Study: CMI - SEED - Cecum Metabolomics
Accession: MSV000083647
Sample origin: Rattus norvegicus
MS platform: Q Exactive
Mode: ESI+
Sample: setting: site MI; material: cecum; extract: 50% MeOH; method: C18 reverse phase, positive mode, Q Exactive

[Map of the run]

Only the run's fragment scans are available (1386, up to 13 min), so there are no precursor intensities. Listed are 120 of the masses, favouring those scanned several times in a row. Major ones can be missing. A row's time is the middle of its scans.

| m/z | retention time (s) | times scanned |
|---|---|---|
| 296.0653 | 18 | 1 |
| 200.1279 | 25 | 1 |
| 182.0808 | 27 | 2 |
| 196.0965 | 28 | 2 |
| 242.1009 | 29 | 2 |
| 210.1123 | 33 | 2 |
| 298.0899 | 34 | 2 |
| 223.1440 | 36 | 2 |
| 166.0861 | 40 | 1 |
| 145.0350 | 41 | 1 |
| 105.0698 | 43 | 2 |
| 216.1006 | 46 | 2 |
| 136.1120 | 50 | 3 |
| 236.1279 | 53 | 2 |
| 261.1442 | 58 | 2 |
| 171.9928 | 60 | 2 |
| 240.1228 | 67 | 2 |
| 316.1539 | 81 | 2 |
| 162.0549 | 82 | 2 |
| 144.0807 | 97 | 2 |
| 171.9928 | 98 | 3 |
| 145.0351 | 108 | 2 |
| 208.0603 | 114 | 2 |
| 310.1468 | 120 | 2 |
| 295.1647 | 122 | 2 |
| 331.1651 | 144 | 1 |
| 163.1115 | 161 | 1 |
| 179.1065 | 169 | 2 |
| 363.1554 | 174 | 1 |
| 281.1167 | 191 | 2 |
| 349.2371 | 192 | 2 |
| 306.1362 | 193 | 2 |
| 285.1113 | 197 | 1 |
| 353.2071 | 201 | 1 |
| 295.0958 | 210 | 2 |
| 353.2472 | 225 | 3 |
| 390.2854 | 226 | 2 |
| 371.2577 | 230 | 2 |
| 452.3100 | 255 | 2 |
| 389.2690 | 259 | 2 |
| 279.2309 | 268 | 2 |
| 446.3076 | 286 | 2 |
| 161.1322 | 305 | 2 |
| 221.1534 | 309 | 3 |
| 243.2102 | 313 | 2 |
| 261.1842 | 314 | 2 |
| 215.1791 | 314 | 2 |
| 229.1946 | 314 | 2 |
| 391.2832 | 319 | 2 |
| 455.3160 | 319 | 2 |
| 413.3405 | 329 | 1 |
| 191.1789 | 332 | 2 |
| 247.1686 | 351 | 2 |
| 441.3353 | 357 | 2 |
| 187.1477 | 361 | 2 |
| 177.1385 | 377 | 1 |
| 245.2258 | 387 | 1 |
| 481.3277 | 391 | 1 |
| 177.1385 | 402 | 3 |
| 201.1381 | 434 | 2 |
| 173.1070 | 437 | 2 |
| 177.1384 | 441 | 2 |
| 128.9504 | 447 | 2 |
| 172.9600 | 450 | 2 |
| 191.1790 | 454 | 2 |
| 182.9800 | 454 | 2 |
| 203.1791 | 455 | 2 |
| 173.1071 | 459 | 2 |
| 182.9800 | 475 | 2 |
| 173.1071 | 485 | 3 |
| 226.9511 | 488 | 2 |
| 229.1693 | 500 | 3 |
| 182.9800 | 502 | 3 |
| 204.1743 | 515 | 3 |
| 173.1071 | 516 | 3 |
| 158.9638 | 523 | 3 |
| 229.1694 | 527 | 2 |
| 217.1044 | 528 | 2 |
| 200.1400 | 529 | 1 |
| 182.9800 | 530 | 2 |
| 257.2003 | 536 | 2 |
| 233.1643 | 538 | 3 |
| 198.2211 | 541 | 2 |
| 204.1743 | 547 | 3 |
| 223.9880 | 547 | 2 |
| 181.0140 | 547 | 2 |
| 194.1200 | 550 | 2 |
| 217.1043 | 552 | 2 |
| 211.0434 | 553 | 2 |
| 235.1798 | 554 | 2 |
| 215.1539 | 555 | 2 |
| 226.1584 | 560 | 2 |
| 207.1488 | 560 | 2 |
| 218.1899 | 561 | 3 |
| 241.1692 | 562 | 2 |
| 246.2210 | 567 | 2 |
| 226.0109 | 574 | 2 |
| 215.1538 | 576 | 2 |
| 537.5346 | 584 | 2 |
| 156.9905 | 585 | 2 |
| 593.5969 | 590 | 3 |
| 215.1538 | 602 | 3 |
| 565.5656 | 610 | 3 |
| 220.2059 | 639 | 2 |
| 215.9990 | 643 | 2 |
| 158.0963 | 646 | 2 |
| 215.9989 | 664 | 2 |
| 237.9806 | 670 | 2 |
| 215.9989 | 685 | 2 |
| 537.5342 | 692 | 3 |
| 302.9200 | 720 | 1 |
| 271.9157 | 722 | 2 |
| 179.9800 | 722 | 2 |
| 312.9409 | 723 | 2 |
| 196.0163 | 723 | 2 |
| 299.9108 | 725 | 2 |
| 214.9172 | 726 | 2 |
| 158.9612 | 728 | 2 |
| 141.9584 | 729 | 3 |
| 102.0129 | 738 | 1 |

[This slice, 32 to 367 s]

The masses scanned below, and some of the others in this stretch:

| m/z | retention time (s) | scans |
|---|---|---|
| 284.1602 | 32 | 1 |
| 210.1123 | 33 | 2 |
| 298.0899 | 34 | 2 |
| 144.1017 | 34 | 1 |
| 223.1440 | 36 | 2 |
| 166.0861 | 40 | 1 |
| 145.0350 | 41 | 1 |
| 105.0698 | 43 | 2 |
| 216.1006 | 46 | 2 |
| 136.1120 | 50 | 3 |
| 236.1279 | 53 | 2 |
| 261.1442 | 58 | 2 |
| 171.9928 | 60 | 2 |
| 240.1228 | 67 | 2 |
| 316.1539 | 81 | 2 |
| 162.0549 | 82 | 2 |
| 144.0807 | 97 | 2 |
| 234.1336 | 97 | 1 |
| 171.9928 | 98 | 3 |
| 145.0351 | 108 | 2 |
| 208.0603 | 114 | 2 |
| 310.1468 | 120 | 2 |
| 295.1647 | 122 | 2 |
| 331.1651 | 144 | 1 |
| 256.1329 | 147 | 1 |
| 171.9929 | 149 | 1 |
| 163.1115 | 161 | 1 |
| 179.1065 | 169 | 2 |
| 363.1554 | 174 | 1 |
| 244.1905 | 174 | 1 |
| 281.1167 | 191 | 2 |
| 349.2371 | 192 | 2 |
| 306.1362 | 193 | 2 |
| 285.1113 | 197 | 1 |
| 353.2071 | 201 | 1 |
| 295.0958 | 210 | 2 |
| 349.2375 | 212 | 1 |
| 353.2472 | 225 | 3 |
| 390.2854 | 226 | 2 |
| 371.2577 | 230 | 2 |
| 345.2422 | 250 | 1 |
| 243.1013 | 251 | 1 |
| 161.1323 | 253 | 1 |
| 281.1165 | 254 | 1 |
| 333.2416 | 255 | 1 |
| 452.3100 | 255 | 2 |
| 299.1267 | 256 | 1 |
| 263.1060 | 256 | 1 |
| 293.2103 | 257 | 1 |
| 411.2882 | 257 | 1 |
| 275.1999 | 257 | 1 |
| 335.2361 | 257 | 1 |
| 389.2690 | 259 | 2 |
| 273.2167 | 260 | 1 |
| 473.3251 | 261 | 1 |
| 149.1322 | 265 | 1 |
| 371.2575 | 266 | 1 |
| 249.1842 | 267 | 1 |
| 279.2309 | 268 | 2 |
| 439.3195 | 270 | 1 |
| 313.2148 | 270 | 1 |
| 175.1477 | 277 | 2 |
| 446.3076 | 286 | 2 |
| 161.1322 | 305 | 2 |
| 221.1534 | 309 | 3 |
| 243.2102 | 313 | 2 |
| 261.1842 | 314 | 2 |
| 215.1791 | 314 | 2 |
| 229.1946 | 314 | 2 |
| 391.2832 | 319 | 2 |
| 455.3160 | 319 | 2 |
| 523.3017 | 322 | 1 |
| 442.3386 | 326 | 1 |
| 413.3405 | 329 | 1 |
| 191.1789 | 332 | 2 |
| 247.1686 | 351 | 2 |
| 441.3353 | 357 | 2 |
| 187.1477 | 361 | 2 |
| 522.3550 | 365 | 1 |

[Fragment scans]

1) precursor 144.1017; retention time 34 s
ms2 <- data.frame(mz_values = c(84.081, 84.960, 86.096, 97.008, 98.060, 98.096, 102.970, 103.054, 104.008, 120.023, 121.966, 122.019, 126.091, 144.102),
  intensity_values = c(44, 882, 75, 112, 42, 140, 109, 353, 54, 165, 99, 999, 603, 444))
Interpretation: Ion formula probably C7H14NO2+. Much of the strong signal is not assigned to this ion.

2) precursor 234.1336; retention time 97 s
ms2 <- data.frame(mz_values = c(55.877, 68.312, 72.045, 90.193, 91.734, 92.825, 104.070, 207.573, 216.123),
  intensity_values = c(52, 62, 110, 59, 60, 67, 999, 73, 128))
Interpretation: Tentatively Hopantenic acid, CC(C)(CO)C(O)C(=O)NCCCC(=O)O or a related isomer (C10H19NO5, [M+H]+).
Candidates for C10H19NO5 [M+H]+, with the chance of each: Hopantenic acid, CC(C)(CO)C(O)C(=O)NCCCC(=O)O, p=0.41; Methyl pantothenate, COC(=O)CCNC(=O)C(O)C(C)(C)CO, p=0.04; other, p=0.55
Fragment ions: m/z 72.045 C3H6NO+; m/z 104.070 C4H10NO2+; m/z 216.123 C10H18NO4+

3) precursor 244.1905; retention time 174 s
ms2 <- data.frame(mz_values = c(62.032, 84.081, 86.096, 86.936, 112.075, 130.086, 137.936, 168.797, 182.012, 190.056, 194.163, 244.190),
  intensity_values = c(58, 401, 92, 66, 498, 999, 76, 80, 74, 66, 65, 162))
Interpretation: C13H26NO3+; most likely C13H25NO3 as [M+H]+. No structure assigned.
Fragment ions: m/z 84.081 C5H10N+; m/z 86.096 C5H12N+; m/z 112.075 C6H10NO+; m/z 130.086 C6H12NO2+; m/z 244.190 precursor

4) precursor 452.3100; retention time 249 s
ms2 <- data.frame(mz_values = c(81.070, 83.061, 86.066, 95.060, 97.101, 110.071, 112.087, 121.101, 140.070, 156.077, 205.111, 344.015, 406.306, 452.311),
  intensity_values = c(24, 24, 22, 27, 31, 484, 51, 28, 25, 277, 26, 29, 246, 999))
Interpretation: C24H42N3O5+; most likely C24H41N3O5 as [M+H]+. No structure assigned.
Candidates for C24H41N3O5 [M+H]+, with the chance of each: O=C(O)CCCCCCCCCCCCCCCCC(=O)NC(Cc1cnc[nH]1)C(=O)O (in silico), p=0.12; O=C(CCCCCCCC1OC1CCCCCCCCO)NC(Cc1cnc[nH]1)C(=O)O (in silico), p=0.04; other, p=0.84
Fragment ions: m/z 81.070 C6H9+; m/z 83.061 C4H7N2+; m/z 95.060 C5H7N2+; m/z 97.101 C7H13+; m/z 110.071 C5H8N3+; m/z 112.087 C5H10N3+; m/z 121.101 C9H13+; m/z 140.070 C7H10NO2+; m/z 156.077 C6H10N3O2+; m/z 406.306 C23H40N3O3+; m/z 452.311 precursor

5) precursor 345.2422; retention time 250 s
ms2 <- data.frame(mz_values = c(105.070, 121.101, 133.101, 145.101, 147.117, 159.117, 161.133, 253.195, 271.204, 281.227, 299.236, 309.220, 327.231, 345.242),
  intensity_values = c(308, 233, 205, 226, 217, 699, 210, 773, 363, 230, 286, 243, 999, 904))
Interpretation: Composition C22H33O3+; not identified further.
Candidates, with the chance of each: Dinorhyocholic acid, CC(C(=O)O)C1CCC2C3C(O)C(O)C4CC(O)CCC4(C)C3CCC12C as [M+H-2H2O]+, p=0.17; CC1C(=O)OC2CC3C4CCC5CC6OC6CC5(C)C4CCC3(C)C21 as [M+H]+, p=0.09; CC1C(=O)OC2CC3C4CCC5CC(O)C(O)CC5(C)C4CCC3(C)C21 as [M+H-H2O]+, p=0.07; CC(C(=O)O)C1CCC2C3CC(=O)C45CC4CCC5(C)C3CCC12C as [M+H]+, p=0.04; CC1C(=O)OC2CC3C4CCC5CC(=O)CCC5(C)C4CCC3(C)C21 as [M+H]+, p=0.04; other, p=0.59
Fragment ions: m/z 105.070 C8H9+; m/z 121.101 C9H13+; m/z 133.101 C10H13+; m/z 145.101 C11H13+; m/z 147.117 C11H15+; m/z 159.117 C12H15+; m/z 161.133 C12H17+; m/z 253.195 C19H25+; m/z 271.204 C19H27O+; m/z 281.227 C21H29+; m/z 299.236 C21H31O+; m/z 309.220 C22H29O+; m/z 327.231 C22H31O2+; m/z 345.242 precursor

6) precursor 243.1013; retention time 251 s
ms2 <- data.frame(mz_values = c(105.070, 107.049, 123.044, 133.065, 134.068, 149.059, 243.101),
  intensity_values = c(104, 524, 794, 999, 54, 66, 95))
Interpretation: Level 2: Equol | C15H14O3 | [M+H]+ | Oc1ccc(C2COc3cc(O)ccc3C2)cc1.
Fragment ions: m/z 105.070 C8H9+; m/z 107.049 C7H7O+ hydroxybenzyl; m/z 123.044 C7H7O2+; m/z 133.065 C9H9O+; m/z 149.059 C9H9O2+ from *C1COc2cc(O)ccc2C1; m/z 243.101 precursor

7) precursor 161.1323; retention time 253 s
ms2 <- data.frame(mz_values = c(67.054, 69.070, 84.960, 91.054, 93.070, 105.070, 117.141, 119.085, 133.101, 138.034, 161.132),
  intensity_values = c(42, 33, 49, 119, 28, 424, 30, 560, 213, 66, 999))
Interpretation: Composition C12H17+; not identified further.
Fragment ions: m/z 67.054 C5H7+; m/z 69.070 C5H9+; m/z 91.054 C7H7+; m/z 93.070 C7H9+; m/z 105.070 C8H9+; m/z 119.085 C9H11+; m/z 133.101 C10H13+; m/z 161.132 precursor

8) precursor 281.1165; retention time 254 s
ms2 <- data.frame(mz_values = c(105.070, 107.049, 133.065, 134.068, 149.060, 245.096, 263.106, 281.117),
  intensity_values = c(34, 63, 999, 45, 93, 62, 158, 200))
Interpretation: Composition C18H17O3+; not identified further.
Fragment ions: m/z 107.049 C7H7O+; m/z 133.065 C9H9O+; m/z 149.060 C9H9O2+; m/z 245.096 C18H13O+; m/z 263.106 C18H15O2+; m/z 281.117 precursor

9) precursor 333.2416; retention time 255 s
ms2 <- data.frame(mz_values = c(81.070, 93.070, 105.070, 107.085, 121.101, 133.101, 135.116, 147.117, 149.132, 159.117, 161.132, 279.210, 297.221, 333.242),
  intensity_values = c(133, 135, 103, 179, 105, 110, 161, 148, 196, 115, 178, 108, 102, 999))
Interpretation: C21H33O3+; most likely C21H32O3 as [M+H]+. No structure assigned.
Candidates for C21H32O3 [M+H]+, with the chance of each: CC12CCC(O)CC1CCC1C2CCC2(C)C(=CC=O)CCC12O, p=0.09; CC12CCC3C(CCC4CC(O)CCC43C)C1CC=C2C(=O)CO (in silico), p=0.07; CC(=O)C1=CC(O)C2C3CCC4CC(O)CCC4(C)C3CCC12C, p=0.06; Alfaxalone, CC(=O)C1CCC2C3CCC4CC(O)CCC4(C)C3C(=O)CC12C, p=0.06; CC(=O)C12OC1CC1C3CCC4CC(O)CCC4(C)C3CCC12C, p=0.03; other, p=0.69
Fragment ions: m/z 81.070 C6H9+; m/z 93.070 C7H9+; m/z 105.070 C8H9+; m/z 107.085 C8H11+; m/z 121.101 C9H13+; m/z 133.101 C10H13+; m/z 135.116 C10H15+; m/z 147.117 C11H15+; m/z 149.132 C11H17+; m/z 159.117 C12H15+; m/z 161.132 C12H17+; m/z 279.210 C21H27+; m/z 297.221 C21H29O+; m/z 333.242 precursor

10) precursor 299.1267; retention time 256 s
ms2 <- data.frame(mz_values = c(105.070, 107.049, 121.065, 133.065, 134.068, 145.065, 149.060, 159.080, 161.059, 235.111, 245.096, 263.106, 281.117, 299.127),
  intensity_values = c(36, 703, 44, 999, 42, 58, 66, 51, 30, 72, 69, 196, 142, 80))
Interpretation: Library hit: Enterolactone; C18H18O4; [M+H]+; O=C1OCC(Cc2cccc(O)c2)C1Cc1cccc(O)c1.
Fragment ions: m/z 105.070 C8H9+; m/z 107.049 C7H7O+ from *Cc1cccc(O)c1; m/z 121.065 C8H9O+; m/z 133.065 C9H9O+; m/z 145.065 C10H9O+; m/z 149.060 C9H9O2+; m/z 159.080 C11H11O+; m/z 161.059 C10H9O2+; m/z 235.111 C17H15O+; m/z 245.096 C18H13O+; m/z 263.106 C18H15O2+; m/z 281.117 C18H17O3+; m/z 299.127 precursor

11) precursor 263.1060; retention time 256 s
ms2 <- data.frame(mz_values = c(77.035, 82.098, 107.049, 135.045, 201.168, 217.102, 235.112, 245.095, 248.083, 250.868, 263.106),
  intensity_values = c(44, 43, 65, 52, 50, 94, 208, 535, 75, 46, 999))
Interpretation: Elutes with scan 10, and the two masses fit one molecule, C18H18O4, as [M+H]+ there and [M+H-2H2O]+ here. That would make the ion C18H15O2+.
Fragment ions: m/z 107.049 C7H7O+; m/z 135.045 C8H7O2+; m/z 217.102 C17H13+; m/z 235.112 C17H15O+; m/z 245.095 C18H13O+; m/z 248.083 C17H12O2+•; m/z 263.106 precursor

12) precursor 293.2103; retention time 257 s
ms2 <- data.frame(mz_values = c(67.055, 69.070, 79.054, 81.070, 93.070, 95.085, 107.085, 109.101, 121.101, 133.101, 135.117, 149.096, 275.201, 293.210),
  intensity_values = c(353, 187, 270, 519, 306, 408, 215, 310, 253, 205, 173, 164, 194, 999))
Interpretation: Composition C18H29O3+; not identified further. Class: Fatty Acyls.
Fragment ions: m/z 67.055 C5H7+; m/z 69.070 C5H9+; m/z 79.054 C6H7+; m/z 81.070 C6H9+; m/z 93.070 C7H9+; m/z 95.085 C7H11+; m/z 107.085 C8H11+; m/z 109.101 C8H13+; m/z 121.101 C9H13+; m/z 133.101 C10H13+; m/z 135.117 C10H15+; m/z 149.096 C10H13O+; m/z 275.201 C18H27O2+; m/z 293.210 precursor

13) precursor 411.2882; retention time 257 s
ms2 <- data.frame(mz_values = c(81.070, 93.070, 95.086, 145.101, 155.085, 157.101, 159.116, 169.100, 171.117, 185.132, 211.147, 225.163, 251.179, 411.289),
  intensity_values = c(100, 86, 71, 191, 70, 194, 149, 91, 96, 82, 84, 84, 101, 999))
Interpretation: Composition C27H39O3+; not identified further. Class: Steroids and steroid derivatives.
Fragment ions: m/z 81.070 C6H9+; m/z 93.070 C7H9+; m/z 95.086 C7H11+; m/z 145.101 C11H13+; m/z 155.085 C12H11+; m/z 157.101 C12H13+; m/z 159.116 C12H15+; m/z 169.100 C13H13+; m/z 171.117 C13H15+; m/z 185.132 C14H17+; m/z 211.147 C16H19+; m/z 225.163 C17H21+; m/z 251.179 C19H23+; m/z 411.289 precursor

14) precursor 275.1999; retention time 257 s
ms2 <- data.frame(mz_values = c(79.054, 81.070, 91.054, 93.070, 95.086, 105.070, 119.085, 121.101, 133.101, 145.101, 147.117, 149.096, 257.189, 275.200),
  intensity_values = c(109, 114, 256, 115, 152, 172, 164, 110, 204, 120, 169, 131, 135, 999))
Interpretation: Composition C18H27O2+; not identified further.
Fragment ions: m/z 79.054 C6H7+; m/z 81.070 C6H9+; m/z 91.054 C7H7+; m/z 93.070 C7H9+; m/z 95.086 C7H11+; m/z 105.070 C8H9+; m/z 119.085 C9H11+; m/z 121.101 C9H13+; m/z 133.101 C10H13+; m/z 145.101 C11H13+; m/z 147.117 C11H15+; m/z 149.096 C10H13O+; m/z 257.189 C18H25O+; m/z 275.200 precursor

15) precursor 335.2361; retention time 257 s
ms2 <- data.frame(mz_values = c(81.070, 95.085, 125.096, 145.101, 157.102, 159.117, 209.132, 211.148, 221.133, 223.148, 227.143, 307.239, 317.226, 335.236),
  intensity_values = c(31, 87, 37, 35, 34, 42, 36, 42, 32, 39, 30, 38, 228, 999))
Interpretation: Composition C24H31O+; not identified further.
Fragment ions: m/z 81.070 C6H9+; m/z 95.085 C7H11+; m/z 125.096 C8H13O+; m/z 145.101 C11H13+; m/z 157.102 C12H13+; m/z 159.117 C12H15+; m/z 209.132 C16H17+; m/z 211.148 C16H19+; m/z 221.133 C17H17+; m/z 223.148 C17H19+; m/z 227.143 C16H19O+; m/z 317.226 C24H29+; m/z 335.236 precursor

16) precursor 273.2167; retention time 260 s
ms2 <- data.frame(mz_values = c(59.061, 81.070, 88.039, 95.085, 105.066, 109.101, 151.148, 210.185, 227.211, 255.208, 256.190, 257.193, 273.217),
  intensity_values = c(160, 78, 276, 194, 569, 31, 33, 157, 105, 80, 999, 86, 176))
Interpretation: C14H29N2O3+; most likely C14H28N2O3 as [M+H]+. No structure assigned.
Fragment ions: m/z 59.061 C2H7N2+; m/z 81.070 C6H9+; m/z 88.039 C3H6NO2+; m/z 95.085 C7H11+; m/z 105.066 C3H9N2O2+; m/z 210.185 C13H24NO+; m/z 227.211 C13H27N2O+; m/z 256.190 C14H26NO3+; m/z 273.217 precursor

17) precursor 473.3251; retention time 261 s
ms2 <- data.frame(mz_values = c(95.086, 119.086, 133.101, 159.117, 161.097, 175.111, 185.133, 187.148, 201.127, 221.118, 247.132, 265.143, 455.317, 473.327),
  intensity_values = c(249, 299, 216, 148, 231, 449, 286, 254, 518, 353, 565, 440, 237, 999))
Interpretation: Composition C29H45O5+; not identified further.
Fragment ions: m/z 95.086 C7H11+; m/z 119.086 C9H11+; m/z 133.101 C10H13+; m/z 159.117 C12H15+; m/z 161.097 C11H13O+; m/z 175.111 C12H15O+; m/z 185.133 C14H17+; m/z 187.148 C14H19+; m/z 201.127 C14H17O+; m/z 247.132 C15H19O3+; m/z 265.143 C15H21O4+; m/z 473.327 precursor

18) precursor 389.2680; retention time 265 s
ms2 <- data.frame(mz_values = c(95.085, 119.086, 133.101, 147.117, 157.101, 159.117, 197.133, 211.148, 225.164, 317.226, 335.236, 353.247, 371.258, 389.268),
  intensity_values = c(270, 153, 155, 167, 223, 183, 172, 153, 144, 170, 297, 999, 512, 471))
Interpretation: Composition C24H37O4+; not identified further. Class: Steroids and steroid derivatives.
Fragment ions: m/z 95.085 C7H11+; m/z 119.086 C9H11+; m/z 133.101 C10H13+; m/z 147.117 C11H15+; m/z 157.101 C12H13+; m/z 159.117 C12H15+; m/z 197.133 C15H17+; m/z 211.148 C16H19+; m/z 225.164 C17H21+; m/z 317.226 C24H29+; m/z 335.236 C24H31O+; m/z 353.247 C24H33O2+; m/z 371.258 C24H35O3+; m/z 389.268 precursor

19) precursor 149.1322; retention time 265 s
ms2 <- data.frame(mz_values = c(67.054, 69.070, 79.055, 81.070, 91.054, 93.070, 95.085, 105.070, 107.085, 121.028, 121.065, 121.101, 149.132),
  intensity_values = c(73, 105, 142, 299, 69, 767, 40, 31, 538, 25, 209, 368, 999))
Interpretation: Composition C11H17+; not identified further.
Fragment ions: m/z 67.054 C5H7+; m/z 69.070 C5H9+; m/z 79.055 C6H7+; m/z 81.070 C6H9+; m/z 91.054 C7H7+; m/z 93.070 C7H9+; m/z 95.085 C7H11+; m/z 105.070 C8H9+; m/z 107.085 C8H11+; m/z 121.101 C9H13+; m/z 149.132 precursor

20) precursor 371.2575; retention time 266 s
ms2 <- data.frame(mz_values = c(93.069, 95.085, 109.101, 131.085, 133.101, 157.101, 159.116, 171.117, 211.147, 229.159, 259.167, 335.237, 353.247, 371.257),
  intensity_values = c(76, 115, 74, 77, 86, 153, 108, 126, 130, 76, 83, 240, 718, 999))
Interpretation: Composition C24H35O3+; not identified further.
Fragment ions: m/z 93.069 C7H9+; m/z 95.085 C7H11+; m/z 109.101 C8H13+; m/z 131.085 C10H11+; m/z 133.101 C10H13+; m/z 157.101 C12H13+; m/z 159.116 C12H15+; m/z 171.117 C13H15+; m/z 211.147 C16H19+; m/z 229.159 C16H21O+; m/z 335.237 C24H31O+; m/z 353.247 C24H33O2+; m/z 371.257 precursor

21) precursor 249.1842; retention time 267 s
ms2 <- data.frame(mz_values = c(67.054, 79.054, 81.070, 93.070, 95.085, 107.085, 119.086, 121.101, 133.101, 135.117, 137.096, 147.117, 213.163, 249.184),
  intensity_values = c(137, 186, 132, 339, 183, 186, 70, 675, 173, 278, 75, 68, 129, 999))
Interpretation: Composition C16H25O2+; not identified further.
Fragment ions: m/z 67.054 C5H7+; m/z 79.054 C6H7+; m/z 81.070 C6H9+; m/z 93.070 C7H9+; m/z 95.085 C7H11+; m/z 107.085 C8H11+; m/z 119.086 C9H11+; m/z 121.101 C9H13+; m/z 133.101 C10H13+; m/z 135.117 C10H15+; m/z 137.096 C9H13O+; m/z 147.117 C11H15+; m/z 213.163 C16H21+; m/z 249.184 precursor

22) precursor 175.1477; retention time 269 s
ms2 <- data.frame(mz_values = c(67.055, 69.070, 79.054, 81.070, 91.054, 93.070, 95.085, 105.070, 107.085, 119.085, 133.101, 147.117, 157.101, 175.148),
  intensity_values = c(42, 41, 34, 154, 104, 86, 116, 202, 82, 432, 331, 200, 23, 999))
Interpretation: Composition C13H19+; not identified further.
Fragment ions: m/z 67.055 C5H7+; m/z 69.070 C5H9+; m/z 79.054 C6H7+; m/z 81.070 C6H9+; m/z 91.054 C7H7+; m/z 93.070 C7H9+; m/z 95.085 C7H11+; m/z 105.070 C8H9+; m/z 107.085 C8H11+; m/z 119.085 C9H11+; m/z 133.101 C10H13+; m/z 147.117 C11H15+; m/z 175.148 precursor

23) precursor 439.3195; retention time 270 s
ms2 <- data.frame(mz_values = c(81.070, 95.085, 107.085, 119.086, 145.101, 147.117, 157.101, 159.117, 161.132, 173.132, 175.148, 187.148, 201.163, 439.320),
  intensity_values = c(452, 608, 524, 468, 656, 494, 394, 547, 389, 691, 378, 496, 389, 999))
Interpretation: Ion formula probably C29H43O3+.
Fragment ions: m/z 81.070 C6H9+; m/z 95.085 C7H11+; m/z 107.085 C8H11+; m/z 119.086 C9H11+; m/z 145.101 C11H13+; m/z 147.117 C11H15+; m/z 157.101 C12H13+; m/z 159.117 C12H15+; m/z 161.132 C12H17+; m/z 173.132 C13H17+; m/z 175.148 C13H19+; m/z 187.148 C14H19+; m/z 201.163 C15H21+; m/z 439.320 precursor

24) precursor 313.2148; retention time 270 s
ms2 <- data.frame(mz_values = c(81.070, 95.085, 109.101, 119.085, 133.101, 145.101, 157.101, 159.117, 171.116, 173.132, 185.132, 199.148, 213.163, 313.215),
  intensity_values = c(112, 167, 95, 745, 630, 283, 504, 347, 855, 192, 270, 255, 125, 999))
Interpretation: Ion formula probably C21H29O2+.
Fragment ions: m/z 81.070 C6H9+; m/z 95.085 C7H11+; m/z 109.101 C8H13+; m/z 119.085 C9H11+; m/z 133.101 C10H13+; m/z 145.101 C11H13+; m/z 157.101 C12H13+; m/z 159.117 C12H15+; m/z 171.116 C13H15+; m/z 173.132 C13H17+; m/z 185.132 C14H17+; m/z 199.148 C15H19+; m/z 213.163 C16H21+; m/z 313.215 precursor

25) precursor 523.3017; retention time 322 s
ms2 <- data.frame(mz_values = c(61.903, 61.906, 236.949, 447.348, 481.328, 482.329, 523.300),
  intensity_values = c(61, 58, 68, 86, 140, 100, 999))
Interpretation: Composition C30H44NaO6+; not identified further. This ion alone may not settle the call.

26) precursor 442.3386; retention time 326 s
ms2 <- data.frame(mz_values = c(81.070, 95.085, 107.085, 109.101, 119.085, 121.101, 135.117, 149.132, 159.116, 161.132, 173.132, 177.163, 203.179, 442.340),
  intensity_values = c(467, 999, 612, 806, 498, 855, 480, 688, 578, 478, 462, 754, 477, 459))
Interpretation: Composition C29H45O3+; not identified further. What was isolated is the M+1 isotope of that ion.

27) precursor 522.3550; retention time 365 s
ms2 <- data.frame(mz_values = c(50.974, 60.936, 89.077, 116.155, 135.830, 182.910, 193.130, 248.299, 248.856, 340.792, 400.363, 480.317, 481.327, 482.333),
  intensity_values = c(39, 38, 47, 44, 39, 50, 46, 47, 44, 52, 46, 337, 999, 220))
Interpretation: Ion formula probably C26H53NO7P+. This scan alone may not settle the call.
Fragment ions: m/z 481.327 C24H50O7P+

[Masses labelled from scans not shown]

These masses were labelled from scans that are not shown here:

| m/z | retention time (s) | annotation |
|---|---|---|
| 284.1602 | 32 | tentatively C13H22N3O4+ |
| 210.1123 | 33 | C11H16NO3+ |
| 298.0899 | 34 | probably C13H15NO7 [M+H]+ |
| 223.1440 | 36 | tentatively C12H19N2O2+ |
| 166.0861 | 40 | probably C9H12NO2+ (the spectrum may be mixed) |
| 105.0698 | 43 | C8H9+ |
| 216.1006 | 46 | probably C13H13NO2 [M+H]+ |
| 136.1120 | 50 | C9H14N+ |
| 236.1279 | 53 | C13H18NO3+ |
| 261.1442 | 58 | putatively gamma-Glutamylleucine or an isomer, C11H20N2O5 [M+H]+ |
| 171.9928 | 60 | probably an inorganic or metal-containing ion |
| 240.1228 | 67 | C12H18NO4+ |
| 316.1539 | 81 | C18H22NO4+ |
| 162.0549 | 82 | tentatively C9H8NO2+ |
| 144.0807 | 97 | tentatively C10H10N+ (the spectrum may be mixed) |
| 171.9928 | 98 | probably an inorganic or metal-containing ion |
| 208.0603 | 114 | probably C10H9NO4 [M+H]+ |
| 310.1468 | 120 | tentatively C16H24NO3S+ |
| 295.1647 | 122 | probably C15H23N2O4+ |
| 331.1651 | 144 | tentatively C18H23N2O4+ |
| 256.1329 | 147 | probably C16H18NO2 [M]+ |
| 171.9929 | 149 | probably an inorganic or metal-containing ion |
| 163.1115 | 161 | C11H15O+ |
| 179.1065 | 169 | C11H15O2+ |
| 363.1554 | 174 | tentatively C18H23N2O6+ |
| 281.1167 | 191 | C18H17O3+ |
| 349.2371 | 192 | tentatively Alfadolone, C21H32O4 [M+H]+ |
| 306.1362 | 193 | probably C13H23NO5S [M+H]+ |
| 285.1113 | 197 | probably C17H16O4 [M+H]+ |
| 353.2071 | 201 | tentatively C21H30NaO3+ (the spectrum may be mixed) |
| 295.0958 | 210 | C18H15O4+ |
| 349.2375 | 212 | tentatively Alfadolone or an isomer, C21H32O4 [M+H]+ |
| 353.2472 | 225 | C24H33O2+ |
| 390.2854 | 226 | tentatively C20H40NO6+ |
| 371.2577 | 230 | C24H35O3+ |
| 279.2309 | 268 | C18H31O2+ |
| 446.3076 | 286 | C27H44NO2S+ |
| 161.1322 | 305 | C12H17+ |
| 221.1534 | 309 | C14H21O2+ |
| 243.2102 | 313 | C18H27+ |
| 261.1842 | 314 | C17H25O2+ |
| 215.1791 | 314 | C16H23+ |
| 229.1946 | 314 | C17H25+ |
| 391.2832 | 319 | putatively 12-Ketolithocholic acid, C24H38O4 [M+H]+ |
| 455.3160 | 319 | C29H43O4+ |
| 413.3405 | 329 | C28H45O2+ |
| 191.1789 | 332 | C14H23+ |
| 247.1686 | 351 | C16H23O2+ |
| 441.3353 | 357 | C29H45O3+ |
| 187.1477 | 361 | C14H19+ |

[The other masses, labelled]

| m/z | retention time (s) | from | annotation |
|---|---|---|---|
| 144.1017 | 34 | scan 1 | tentatively C7H14NO2+ (the spectrum may be mixed) |
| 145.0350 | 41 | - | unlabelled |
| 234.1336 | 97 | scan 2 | tentatively Hopantenic acid or an isomer, C10H19NO5 [M+H]+ |
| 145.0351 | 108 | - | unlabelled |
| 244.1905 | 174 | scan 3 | probably C13H25NO3 [M+H]+ |
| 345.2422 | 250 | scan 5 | C22H33O3+ |
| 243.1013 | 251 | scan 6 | putatively Equol, C15H14O3 [M+H]+ |
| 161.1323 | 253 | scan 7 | C12H17+ |
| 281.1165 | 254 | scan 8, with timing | probably [M+H-H2O]+ of the molecule that gives 299.1267 (putatively Enterolactone) |
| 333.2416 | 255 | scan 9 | probably C21H32O3 [M+H]+ |
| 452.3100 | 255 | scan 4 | probably C24H41N3O5 [M+H]+ |
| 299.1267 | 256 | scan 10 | putatively Enterolactone, C18H18O4 [M+H]+ |
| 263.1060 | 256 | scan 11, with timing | probably [M+H-2H2O]+ of the molecule that gives 299.1267 (putatively Enterolactone) |
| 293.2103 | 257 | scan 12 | C18H29O3+ |
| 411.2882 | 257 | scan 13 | C27H39O3+ |
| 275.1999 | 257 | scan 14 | C18H27O2+ |
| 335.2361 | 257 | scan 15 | C24H31O+ |
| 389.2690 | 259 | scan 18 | C24H37O4+ |
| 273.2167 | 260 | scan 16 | probably C14H28N2O3 [M+H]+ |
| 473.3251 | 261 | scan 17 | C29H45O5+ |
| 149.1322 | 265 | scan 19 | C11H17+ |
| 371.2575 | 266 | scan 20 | C24H35O3+ |
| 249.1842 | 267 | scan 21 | C16H25O2+ |
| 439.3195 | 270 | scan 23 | tentatively C29H43O3+ |
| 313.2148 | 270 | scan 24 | tentatively C21H29O2+ |
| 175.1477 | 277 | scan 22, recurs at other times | C13H19+ (perhaps background, or a peak's tail) |
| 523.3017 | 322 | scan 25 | probably C30H44NaO6+ |
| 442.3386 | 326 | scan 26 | perhaps an isotope peak of C29H45O3+ |
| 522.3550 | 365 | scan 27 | tentatively C26H53NO7P+ |

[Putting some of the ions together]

- At 256 s, 3 masses probably come from one molecule, putatively Enterolactone (C18H18O4): 299.1267 [M+H]+, 281.1165 [M+H-H2O]+ and 263.1060 [M+H-2H2O]+.